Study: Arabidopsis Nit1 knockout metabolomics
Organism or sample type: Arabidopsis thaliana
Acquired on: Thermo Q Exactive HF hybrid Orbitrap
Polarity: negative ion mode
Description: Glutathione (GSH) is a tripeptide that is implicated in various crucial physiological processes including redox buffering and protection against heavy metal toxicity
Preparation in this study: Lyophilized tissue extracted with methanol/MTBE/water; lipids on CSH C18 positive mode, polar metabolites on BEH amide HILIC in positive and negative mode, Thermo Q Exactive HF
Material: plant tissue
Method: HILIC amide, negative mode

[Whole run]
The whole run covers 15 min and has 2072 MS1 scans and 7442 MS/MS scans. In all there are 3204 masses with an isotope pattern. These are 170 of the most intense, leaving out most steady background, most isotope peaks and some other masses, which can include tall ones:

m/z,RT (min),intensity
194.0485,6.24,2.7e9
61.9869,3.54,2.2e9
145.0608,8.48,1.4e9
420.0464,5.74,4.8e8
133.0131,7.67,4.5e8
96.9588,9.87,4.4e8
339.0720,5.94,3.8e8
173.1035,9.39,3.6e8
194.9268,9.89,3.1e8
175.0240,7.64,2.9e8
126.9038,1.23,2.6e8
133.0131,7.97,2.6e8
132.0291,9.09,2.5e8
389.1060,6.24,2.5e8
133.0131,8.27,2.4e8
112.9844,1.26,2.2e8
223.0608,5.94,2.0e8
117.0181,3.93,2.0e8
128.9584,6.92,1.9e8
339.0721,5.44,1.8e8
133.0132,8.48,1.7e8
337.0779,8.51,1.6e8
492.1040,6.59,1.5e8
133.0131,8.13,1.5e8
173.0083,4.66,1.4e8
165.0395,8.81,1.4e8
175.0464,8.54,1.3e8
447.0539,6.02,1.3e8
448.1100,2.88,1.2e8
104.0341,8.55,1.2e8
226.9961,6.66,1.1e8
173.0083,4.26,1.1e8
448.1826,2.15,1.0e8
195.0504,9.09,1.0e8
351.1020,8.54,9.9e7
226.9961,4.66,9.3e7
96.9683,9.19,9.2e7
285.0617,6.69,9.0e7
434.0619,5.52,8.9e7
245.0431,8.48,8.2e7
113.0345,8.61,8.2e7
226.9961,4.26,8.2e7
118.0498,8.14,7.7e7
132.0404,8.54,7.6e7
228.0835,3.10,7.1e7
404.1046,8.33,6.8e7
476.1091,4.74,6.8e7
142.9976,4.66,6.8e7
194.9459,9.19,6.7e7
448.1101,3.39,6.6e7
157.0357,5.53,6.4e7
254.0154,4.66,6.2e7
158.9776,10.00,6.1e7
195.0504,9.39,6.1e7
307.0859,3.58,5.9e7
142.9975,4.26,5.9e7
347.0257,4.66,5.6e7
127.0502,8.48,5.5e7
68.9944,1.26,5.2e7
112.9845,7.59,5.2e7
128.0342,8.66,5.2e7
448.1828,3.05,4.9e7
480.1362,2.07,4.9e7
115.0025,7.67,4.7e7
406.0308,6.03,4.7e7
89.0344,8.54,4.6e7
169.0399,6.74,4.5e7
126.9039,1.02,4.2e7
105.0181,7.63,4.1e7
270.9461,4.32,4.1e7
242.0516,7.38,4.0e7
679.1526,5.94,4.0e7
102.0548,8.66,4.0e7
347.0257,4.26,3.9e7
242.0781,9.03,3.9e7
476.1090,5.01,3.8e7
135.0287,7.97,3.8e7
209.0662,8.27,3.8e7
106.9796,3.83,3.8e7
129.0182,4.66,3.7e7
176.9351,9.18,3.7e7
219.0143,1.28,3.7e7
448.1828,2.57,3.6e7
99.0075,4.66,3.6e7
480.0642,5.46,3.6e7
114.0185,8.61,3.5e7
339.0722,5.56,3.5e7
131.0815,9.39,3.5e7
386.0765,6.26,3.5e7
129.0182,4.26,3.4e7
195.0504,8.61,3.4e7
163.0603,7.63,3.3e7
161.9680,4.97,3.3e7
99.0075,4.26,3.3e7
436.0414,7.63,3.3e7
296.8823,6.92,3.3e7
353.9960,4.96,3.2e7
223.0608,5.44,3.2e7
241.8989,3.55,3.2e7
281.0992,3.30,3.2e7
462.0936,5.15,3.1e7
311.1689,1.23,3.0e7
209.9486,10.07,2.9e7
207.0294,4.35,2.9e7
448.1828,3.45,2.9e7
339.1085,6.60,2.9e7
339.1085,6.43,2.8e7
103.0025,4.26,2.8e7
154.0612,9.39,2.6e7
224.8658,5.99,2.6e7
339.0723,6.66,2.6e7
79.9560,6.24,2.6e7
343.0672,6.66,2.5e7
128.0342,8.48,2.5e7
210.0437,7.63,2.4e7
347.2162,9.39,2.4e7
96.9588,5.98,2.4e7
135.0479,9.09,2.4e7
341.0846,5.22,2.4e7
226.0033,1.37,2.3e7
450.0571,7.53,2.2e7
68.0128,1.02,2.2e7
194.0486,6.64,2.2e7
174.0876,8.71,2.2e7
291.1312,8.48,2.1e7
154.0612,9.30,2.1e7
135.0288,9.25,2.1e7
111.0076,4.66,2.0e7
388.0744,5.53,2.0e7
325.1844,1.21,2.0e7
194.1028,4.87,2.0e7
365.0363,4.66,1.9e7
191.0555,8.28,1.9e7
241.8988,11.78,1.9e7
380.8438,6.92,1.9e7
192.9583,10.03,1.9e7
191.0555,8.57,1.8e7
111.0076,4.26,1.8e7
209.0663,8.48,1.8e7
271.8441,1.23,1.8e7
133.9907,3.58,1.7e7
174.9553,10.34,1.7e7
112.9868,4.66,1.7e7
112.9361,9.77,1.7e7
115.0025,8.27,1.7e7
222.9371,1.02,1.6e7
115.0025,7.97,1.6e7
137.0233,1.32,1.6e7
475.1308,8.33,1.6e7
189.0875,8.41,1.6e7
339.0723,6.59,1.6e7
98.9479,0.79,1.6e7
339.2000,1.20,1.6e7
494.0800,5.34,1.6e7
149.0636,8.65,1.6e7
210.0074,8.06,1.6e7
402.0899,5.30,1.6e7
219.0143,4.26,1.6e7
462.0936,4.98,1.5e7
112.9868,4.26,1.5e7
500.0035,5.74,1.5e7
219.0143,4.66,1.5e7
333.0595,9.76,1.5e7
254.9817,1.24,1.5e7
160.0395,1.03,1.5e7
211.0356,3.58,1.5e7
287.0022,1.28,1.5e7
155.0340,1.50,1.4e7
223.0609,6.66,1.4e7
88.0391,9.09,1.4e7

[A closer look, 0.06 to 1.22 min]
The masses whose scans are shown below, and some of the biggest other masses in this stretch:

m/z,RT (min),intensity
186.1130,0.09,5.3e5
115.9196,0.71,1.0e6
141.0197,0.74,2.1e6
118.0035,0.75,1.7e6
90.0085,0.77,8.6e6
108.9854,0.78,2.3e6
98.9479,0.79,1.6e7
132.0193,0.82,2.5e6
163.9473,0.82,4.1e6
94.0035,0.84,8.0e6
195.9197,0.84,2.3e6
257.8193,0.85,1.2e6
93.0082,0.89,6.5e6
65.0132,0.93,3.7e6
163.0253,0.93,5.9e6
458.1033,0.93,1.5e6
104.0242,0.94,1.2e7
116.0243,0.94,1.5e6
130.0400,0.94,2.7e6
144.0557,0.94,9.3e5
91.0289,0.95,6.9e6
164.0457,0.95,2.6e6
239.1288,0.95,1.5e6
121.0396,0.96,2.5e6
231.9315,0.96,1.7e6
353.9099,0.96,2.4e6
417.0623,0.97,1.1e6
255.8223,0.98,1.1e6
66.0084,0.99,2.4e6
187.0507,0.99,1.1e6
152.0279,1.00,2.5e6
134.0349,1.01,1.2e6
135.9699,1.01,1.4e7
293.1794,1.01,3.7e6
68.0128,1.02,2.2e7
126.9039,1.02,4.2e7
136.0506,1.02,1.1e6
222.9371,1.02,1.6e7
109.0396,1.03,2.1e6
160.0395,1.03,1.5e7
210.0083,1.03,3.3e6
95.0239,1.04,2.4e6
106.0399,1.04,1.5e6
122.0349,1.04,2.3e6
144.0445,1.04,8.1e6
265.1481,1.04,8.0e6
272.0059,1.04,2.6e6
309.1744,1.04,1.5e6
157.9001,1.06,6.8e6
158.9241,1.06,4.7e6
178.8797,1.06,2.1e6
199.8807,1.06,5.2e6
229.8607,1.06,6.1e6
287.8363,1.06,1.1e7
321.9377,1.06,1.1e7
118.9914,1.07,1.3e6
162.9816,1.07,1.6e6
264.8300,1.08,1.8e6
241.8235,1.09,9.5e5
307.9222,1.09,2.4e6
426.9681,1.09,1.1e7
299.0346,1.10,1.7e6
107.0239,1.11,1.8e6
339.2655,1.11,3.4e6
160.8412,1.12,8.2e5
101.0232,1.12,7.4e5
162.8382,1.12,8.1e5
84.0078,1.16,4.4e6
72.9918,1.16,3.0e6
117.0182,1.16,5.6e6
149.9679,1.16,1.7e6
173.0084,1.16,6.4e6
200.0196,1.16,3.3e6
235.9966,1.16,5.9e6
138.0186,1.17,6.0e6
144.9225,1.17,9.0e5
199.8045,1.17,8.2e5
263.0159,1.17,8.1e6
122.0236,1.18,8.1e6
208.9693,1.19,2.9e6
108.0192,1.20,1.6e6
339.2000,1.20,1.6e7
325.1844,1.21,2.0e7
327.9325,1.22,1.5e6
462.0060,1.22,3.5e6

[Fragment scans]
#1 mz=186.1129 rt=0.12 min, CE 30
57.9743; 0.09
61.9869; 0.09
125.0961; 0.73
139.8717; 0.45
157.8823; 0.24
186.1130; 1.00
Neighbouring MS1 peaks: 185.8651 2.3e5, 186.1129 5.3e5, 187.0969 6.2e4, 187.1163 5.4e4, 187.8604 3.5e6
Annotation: Ion formula C9H16NO3-; adduct and structure open.
Peak formulas, by exact mass:
- 186.1130: precursor
- 125.0961: C8H13O- (CH3NO2 lost)

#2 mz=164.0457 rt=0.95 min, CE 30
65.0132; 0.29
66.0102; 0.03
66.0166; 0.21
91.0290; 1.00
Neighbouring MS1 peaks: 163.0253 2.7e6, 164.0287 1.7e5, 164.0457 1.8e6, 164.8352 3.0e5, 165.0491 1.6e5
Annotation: Best ion formula, uncertain: C7H6N3O2-. This ion alone may not settle the call.
Peak formulas, by exact mass:
- 91.0290: C5H3N2- (C2H3NO2 lost)
- 65.0132: C3HN2- (C4H5NO2 lost)

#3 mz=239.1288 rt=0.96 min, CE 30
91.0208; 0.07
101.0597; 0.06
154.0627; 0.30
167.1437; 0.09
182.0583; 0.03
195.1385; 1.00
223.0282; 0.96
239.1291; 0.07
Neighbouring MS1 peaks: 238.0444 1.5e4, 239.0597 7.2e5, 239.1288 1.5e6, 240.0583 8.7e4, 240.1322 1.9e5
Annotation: Ion C13H19O4-, likely [M-H]- of C13H20O4; structure open.
Ranked candidates for C13H20O4 [M-H]-:
- 0.20 CC(C)CC(=O)C1=C(O)C(CC(C)C)OC1=O
- 0.80 other
Peak formulas, by exact mass:
- 239.1291: precursor
- 195.1385: C12H19O2- (CO2 lost)
- 167.1437: C11H19O- (C2O3 lost)
- 101.0597: C5H9O2-

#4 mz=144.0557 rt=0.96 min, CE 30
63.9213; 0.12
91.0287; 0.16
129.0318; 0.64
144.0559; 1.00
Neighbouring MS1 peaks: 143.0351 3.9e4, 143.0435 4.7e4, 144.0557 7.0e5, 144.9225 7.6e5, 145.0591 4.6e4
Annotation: Ion C8H6N3-, likely [M-H]- of C8H7N3; structure open. A better scan would help confirm this.
Peak formulas, by exact mass:
- 144.0559: precursor
- 91.0287: C5H3N2- (C3H3N lost)

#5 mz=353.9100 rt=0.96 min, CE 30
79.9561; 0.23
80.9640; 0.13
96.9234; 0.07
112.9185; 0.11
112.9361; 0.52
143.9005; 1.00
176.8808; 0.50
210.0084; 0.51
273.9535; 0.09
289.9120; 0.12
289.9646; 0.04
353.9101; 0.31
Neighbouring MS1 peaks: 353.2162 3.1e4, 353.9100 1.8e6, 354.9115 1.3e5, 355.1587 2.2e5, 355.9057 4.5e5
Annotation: Likely inorganic or metal-containing ion.

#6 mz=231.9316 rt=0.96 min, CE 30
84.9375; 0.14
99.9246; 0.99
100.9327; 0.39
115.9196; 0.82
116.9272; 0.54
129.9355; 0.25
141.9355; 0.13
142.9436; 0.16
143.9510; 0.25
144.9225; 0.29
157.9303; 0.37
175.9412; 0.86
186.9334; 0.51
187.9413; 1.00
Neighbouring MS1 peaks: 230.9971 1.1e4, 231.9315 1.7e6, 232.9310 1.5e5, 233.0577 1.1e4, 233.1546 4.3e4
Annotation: Likely inorganic or metal-containing ion.

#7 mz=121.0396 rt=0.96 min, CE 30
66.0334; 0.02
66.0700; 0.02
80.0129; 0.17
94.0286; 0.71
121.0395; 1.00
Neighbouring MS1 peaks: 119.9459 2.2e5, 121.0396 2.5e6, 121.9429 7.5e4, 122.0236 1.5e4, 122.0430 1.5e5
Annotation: Ion C6H5N2O-, likely [M-H]- of C6H6N2O; structure open. A better scan would help confirm this.
Peak formulas, by exact mass:
- 121.0395: precursor
- 94.0286: C5H4NO- (HCN lost)
- 80.0129: C4H2NO- (C2H3N lost)

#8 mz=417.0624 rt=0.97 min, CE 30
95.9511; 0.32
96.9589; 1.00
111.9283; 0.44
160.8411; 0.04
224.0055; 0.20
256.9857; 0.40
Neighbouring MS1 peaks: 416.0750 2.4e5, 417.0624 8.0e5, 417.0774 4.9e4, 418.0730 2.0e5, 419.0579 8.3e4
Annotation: Likely inorganic or metal-containing ion.

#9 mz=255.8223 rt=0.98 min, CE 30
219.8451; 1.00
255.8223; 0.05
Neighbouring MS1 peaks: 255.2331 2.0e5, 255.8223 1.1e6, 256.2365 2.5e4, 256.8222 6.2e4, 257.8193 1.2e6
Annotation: Likely inorganic or metal-containing ion. A better scan would help confirm this.

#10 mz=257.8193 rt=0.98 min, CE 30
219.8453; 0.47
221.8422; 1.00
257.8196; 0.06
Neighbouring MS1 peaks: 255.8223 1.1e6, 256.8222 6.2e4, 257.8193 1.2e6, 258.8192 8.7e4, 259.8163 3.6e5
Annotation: Likely inorganic or metal-containing ion. A better scan would help confirm this.

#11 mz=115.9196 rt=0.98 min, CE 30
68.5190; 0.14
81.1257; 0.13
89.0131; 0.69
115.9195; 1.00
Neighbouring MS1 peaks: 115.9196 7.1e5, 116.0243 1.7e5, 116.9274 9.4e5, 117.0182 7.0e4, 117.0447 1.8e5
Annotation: Likely inorganic or metal-containing ion. A better scan would help confirm this.

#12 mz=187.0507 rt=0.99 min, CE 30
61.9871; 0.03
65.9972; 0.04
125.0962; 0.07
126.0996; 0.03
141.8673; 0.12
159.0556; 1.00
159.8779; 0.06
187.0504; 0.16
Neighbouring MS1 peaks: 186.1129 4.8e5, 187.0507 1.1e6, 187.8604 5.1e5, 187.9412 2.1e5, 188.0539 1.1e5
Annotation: Best ion formula, uncertain: C10H7N2O2-.
Peak formulas, by exact mass:
- 187.0504: precursor
- 159.0556: C9H7N2O- (CO lost)

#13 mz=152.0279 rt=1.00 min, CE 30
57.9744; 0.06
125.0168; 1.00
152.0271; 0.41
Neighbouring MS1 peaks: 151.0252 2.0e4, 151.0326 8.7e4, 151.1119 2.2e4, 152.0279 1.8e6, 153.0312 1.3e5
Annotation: Ion C6H6N3S-, likely [M-H]- of C6H7N3S; structure open.
Peak formulas, by exact mass:
- 152.0271: precursor
- 125.0168: C5H5N2S- (HCN lost)
- 57.9744: CNS- (C5H6N2 lost)

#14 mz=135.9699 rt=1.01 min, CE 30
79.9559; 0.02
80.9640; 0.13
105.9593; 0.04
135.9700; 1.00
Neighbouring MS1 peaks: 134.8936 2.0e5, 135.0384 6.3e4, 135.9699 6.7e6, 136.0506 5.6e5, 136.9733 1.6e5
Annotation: Ion C2H2NO4S-, likely [M-H]- of C2H3NO4S; structure open.
Ranked candidates for C2H3NO4S [M-H]-:
- 0.19 isocyanatomethanesulfonic acid, O=C=NCS(=O)(=O)O
- 0.05 O=C1COS(=O)(=O)N1 (in silico)
- 0.76 other
Peak formulas, by exact mass:
- 135.9700: precursor
- 105.9593: CNO3S- (CH2O lost)
- 80.9640: HO3S- (C2HNO lost)

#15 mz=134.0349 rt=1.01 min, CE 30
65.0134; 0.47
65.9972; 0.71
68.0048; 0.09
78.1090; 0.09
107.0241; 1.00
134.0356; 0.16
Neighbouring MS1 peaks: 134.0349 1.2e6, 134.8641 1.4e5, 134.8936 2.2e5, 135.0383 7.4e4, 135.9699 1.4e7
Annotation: Ion C6H4N3O-, likely [M-H]- of C6H5N3O; structure open.
Ranked candidates for C6H5N3O [M-H]-:
- 0.07 1H-pyrrolo[3,4-c]oxazin-3-imine, N=c1cc2cncc-2[nH]o1
- 0.07 cyclopenta[c][1,2,5]oxadiazol-3-ylmethanimine, N=Cn1onc2cccc1-2
- 0.05 1H-pyrrolo[3,2-c]oxazin-3-imine, N=c1cc2nccc-2[nH]o1
- 0.03 pyrrolo[3,2-c][1,2]oxazol-1-ylmethanimine, N=Cn1occ2nccc1-2
- 0.78 other
Peak formulas, by exact mass:
- 134.0356: precursor
- 107.0241: C5H3N2O- (HCN lost)
- 65.9972: C3NO- (C3H4N2 lost)
- 65.0134: C3HN2- (C3H3NO lost)

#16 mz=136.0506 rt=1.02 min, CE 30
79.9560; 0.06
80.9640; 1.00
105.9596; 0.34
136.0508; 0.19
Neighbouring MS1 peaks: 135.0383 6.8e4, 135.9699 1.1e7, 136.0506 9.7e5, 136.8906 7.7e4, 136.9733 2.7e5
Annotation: Best ion formula, uncertain: C6H6N3O-. The spectrum may be mixed.

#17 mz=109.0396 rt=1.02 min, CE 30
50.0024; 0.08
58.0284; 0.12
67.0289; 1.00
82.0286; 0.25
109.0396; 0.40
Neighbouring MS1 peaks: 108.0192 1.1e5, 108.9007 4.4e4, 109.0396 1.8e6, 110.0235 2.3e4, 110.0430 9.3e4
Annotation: Losses from the precursor: HCN to 82.0286, C2H2O to 67.0289. Low-mass fragments fit 67.0289 C3H3N2-.

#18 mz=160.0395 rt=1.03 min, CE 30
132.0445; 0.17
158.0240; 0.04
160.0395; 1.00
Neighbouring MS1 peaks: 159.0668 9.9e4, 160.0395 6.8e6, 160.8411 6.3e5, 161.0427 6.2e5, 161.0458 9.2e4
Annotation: Ion C9H6NO2-, likely [M-H]- of C9H7NO2; structure open. A better scan would help confirm this.
Peak formulas, by exact mass:
- 160.0395: precursor
- 132.0445: C8H6NO- (CO lost)

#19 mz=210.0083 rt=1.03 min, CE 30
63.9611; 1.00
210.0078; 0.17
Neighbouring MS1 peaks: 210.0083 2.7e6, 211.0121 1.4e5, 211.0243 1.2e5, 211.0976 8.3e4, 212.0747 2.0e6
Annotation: Best ion formula, uncertain: C5H8NO6S-.

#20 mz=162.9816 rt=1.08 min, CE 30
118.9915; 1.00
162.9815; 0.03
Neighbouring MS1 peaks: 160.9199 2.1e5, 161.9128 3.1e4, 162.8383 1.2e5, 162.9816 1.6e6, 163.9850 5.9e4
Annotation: Best structure, with high confidence: PFPrA, O=C(O)C(F)(F)C(F)(F)F (C3HF5O2, [M-H]-).
Ranked candidates for C3HF5O2 [M-H]-:
- 0.93 PFPrA, O=C(O)C(F)(F)C(F)(F)F
- 0.07 other
Peak formulas, by exact mass:
- 162.9815: precursor
- 118.9915: C2F5- (CO2 lost)

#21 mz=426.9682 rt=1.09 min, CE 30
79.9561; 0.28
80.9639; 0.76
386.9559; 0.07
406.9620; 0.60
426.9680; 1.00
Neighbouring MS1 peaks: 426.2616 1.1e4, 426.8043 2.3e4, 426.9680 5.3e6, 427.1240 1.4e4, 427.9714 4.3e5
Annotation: Likely inorganic or metal-containing ion.

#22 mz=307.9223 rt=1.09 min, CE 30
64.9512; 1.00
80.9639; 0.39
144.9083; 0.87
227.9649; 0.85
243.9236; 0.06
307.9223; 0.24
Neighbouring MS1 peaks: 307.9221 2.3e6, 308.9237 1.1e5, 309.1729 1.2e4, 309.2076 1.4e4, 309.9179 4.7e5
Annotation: Likely inorganic or metal-containing ion.

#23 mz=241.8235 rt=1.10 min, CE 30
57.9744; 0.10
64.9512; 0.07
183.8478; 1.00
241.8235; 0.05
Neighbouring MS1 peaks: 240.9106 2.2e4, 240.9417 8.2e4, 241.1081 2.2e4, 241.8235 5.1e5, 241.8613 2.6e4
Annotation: Likely inorganic or metal-containing ion.

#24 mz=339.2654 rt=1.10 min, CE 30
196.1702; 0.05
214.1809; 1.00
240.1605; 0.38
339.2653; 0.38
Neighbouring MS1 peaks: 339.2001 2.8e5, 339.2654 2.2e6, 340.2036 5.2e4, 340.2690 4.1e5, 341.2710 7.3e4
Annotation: [M-H]- of C19H36N2O3; probably CUDA (internal standard), O=C(O)CCCCCCCCCCCNC(=O)NC1CCCCC1 or a near isomer.
Peak formulas, by exact mass:
- 339.2653: precursor
- 214.1809: C12H24NO2-
- 196.1702: C12H22NO-

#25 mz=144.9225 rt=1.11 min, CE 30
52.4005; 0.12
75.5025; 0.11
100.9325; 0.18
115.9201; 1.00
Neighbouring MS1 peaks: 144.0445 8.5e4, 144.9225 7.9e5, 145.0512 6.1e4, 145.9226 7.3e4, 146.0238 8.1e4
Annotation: Likely inorganic or metal-containing ion.

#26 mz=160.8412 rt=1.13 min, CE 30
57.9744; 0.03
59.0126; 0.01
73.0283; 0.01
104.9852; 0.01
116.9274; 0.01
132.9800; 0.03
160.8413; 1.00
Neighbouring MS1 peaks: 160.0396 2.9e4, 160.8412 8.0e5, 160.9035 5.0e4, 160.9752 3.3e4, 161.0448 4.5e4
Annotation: Likely inorganic or metal-containing ion.

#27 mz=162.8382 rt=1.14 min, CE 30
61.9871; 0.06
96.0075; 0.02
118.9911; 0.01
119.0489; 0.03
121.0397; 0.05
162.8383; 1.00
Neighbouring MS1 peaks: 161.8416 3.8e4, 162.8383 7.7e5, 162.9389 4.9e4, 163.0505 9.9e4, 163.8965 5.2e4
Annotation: Likely inorganic or metal-containing ion. A better scan would help confirm this.

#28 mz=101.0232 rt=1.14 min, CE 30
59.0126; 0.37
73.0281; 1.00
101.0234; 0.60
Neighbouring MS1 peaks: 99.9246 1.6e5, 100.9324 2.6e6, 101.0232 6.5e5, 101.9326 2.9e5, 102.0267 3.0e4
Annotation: Ion formula C4H5O3-; adduct and structure open.
Peak formulas, by exact mass:
- 101.0234: precursor
- 73.0281: C3H5O2- (CO lost)
- 59.0126: C2H3O2- (C2H2O lost)

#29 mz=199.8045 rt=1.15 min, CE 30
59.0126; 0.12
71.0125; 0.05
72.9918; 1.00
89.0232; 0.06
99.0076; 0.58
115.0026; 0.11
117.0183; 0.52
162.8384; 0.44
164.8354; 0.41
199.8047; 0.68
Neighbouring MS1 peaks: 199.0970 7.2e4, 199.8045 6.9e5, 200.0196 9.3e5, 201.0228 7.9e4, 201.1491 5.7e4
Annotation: Likely inorganic or metal-containing ion. A better scan would help confirm this. The spectrum may be mixed.

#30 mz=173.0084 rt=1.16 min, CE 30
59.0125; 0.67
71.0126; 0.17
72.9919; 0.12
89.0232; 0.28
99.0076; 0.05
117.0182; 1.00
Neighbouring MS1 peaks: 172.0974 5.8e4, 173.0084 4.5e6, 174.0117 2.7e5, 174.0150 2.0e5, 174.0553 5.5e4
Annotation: Best ion formula, uncertain: C6H5O6-. This ion alone may not settle the call.
Peak formulas, by exact mass:
- 117.0182: C4H5O4- (C2O2 lost)
- 99.0076: C4H3O3- (C2H2O3 lost)
- 89.0232: C3H5O3- (C3O3 lost)
- 72.9919: C2HO3-
- 71.0126: C3H3O2-
- 59.0125: C2H3O2-

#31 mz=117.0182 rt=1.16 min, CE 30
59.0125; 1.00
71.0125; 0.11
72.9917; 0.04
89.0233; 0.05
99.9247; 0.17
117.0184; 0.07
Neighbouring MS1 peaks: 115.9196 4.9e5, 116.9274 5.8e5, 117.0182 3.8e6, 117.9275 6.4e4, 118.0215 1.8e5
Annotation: Ion formula C4H5O4-; adduct and structure open.
Peak formulas, by exact mass:
- 117.0184: precursor
- 89.0233: C3H5O3- (CO lost)
- 71.0125: C3H3O2- (CH2O2 lost)
- 59.0125: C2H3O2- (C2H2O2 lost)

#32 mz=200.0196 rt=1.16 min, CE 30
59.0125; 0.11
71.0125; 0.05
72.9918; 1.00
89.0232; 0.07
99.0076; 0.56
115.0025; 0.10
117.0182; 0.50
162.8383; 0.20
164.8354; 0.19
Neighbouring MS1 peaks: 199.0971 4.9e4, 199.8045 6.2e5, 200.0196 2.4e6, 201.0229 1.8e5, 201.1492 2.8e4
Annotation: Level 4: C7H7NO6 | [M-H]-.
Peak formulas, by exact mass:
- 117.0182: C4H5O4- (C3HNO2 lost)
- 115.0025: C4H3O4- (C3H3NO2 lost)
- 99.0076: C4H3O3-
- 72.9918: C2HO3-
- 71.0125: C3H3O2-
- 59.0125: C2H3O2-

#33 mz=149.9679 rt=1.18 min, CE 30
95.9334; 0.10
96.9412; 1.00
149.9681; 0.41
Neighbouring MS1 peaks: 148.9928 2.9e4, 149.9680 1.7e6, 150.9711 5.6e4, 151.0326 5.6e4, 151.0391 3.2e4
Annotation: Candidate ion formulas, none certain: C3H4NO2S2-, score 0.75. The first would be C3H5NO2S2 as [M-H]-.

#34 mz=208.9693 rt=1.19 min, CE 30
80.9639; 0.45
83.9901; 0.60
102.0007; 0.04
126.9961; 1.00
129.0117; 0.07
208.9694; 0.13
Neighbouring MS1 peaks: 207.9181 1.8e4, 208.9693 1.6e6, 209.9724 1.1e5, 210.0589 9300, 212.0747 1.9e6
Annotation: Ion formula C4H5N2O4S2-; adduct and structure open.
Peak formulas, by exact mass:
- 208.9694: precursor
- 129.0117: C4H5N2OS- (SO3 lost)
- 126.9961: C4H3N2OS- (H2O3S lost)
- 83.9901: C3H2NS-
- 80.9639: HO3S-

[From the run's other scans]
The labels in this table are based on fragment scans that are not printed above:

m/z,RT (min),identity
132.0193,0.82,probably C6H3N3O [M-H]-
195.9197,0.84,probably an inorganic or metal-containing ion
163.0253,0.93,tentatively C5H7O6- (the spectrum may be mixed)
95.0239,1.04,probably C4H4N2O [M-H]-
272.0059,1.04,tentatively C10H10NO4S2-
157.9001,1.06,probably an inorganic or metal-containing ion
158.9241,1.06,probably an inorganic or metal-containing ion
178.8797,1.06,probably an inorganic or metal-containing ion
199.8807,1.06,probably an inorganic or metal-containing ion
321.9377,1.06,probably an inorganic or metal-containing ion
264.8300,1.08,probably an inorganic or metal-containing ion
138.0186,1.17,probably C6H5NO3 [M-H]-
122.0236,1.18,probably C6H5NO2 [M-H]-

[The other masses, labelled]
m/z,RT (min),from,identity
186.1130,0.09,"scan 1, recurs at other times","C9H16NO3- (perhaps background, or a peak's tail)"
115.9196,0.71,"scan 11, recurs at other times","probably an inorganic or metal-containing ion (perhaps background, or a peak's tail)"
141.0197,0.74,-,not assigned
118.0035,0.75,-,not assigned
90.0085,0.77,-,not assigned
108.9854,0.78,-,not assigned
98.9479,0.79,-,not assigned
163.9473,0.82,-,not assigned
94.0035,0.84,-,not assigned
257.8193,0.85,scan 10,probably an inorganic or metal-containing ion
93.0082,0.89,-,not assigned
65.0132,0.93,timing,probably an in-source fragment of the molecule that gives 164.0457 (tentatively C7H6N3O2-)
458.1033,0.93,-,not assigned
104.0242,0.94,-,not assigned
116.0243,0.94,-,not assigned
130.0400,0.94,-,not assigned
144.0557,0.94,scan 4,probably C8H7N3 [M-H]-
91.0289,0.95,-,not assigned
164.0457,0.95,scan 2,tentatively C7H6N3O2-
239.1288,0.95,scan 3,probably C13H20O4 [M-H]-
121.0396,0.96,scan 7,probably C6H6N2O [M-H]-
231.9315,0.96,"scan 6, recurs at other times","probably an inorganic or metal-containing ion (perhaps background, or a peak's tail)"
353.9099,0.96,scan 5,probably an inorganic or metal-containing ion
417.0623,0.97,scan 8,probably an inorganic or metal-containing ion
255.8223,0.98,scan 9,probably an inorganic or metal-containing ion
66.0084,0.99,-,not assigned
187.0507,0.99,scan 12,tentatively C10H7N2O2-
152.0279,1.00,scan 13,probably C6H7N3S [M-H]-
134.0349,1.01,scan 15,probably C6H5N3O [M-H]-
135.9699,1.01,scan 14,probably C2H3NO4S [M-H]-
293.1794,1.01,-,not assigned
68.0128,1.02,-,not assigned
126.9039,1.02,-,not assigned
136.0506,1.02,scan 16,tentatively C6H6N3O- (the spectrum may be mixed)
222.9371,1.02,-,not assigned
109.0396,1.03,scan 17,not assigned
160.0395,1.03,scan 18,probably C9H7NO2 [M-H]-
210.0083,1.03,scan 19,tentatively C5H8NO6S-
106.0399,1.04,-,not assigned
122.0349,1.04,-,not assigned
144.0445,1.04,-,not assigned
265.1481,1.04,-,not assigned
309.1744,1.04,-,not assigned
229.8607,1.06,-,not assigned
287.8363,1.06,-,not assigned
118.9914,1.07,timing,probably an in-source fragment of the molecule that gives 162.9816 (PFPrA)
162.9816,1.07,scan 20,"PFPrA, C3HF5O2 [M-H]-"
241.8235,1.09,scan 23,probably an inorganic or metal-containing ion
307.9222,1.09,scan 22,probably an inorganic or metal-containing ion
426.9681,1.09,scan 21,probably an inorganic or metal-containing ion
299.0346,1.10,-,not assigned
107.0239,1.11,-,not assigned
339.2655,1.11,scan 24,"likely CUDA (internal standard) or an isomer, C19H36N2O3 [M-H]-, often an added standard"
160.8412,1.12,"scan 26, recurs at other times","probably an inorganic or metal-containing ion (perhaps background, or a peak's tail)"
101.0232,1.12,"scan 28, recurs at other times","C4H5O3- (perhaps background, or a peak's tail)"
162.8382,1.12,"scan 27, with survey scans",probably an isotope peak of 160.8412
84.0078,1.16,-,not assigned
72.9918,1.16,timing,probably an in-source fragment of the molecule that gives 200.0196 (C7H7NO6)
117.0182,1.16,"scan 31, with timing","C4H5O4-, probably an in-source fragment of the molecule that gives 200.0196 (C7H7NO6)"
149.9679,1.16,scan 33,not assigned
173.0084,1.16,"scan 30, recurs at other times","tentatively C6H5O6- (perhaps background, or a peak's tail)"
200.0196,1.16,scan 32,probably C7H7NO6 [M-H]-
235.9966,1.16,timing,probably [M+Cl]- of the molecule that gives 200.0196 (C7H7NO6)
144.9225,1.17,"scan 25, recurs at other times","probably an inorganic or metal-containing ion (perhaps background, or a peak's tail)"
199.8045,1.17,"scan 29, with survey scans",probably an isotope peak of 197.8074
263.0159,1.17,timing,probably [M+NO3]- of the molecule that gives 200.0196 (C7H7NO6)
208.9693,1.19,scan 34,C4H5N2O4S2-
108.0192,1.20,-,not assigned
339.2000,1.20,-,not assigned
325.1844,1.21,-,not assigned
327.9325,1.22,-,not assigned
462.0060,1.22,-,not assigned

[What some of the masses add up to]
- At 1.07 min, 2 masses probably come from one molecule, PFPrA (C3HF5O2): 162.9816 [M-H]- and 118.9914 fragment.
- At 1.16 min, 5 masses probably come from one molecule, C7H7NO6: 200.0196 [M-H]-, 235.9966 [M+Cl]-, 263.0159 [M+NO3]-, 72.9918 fragment and 117.0182 fragment.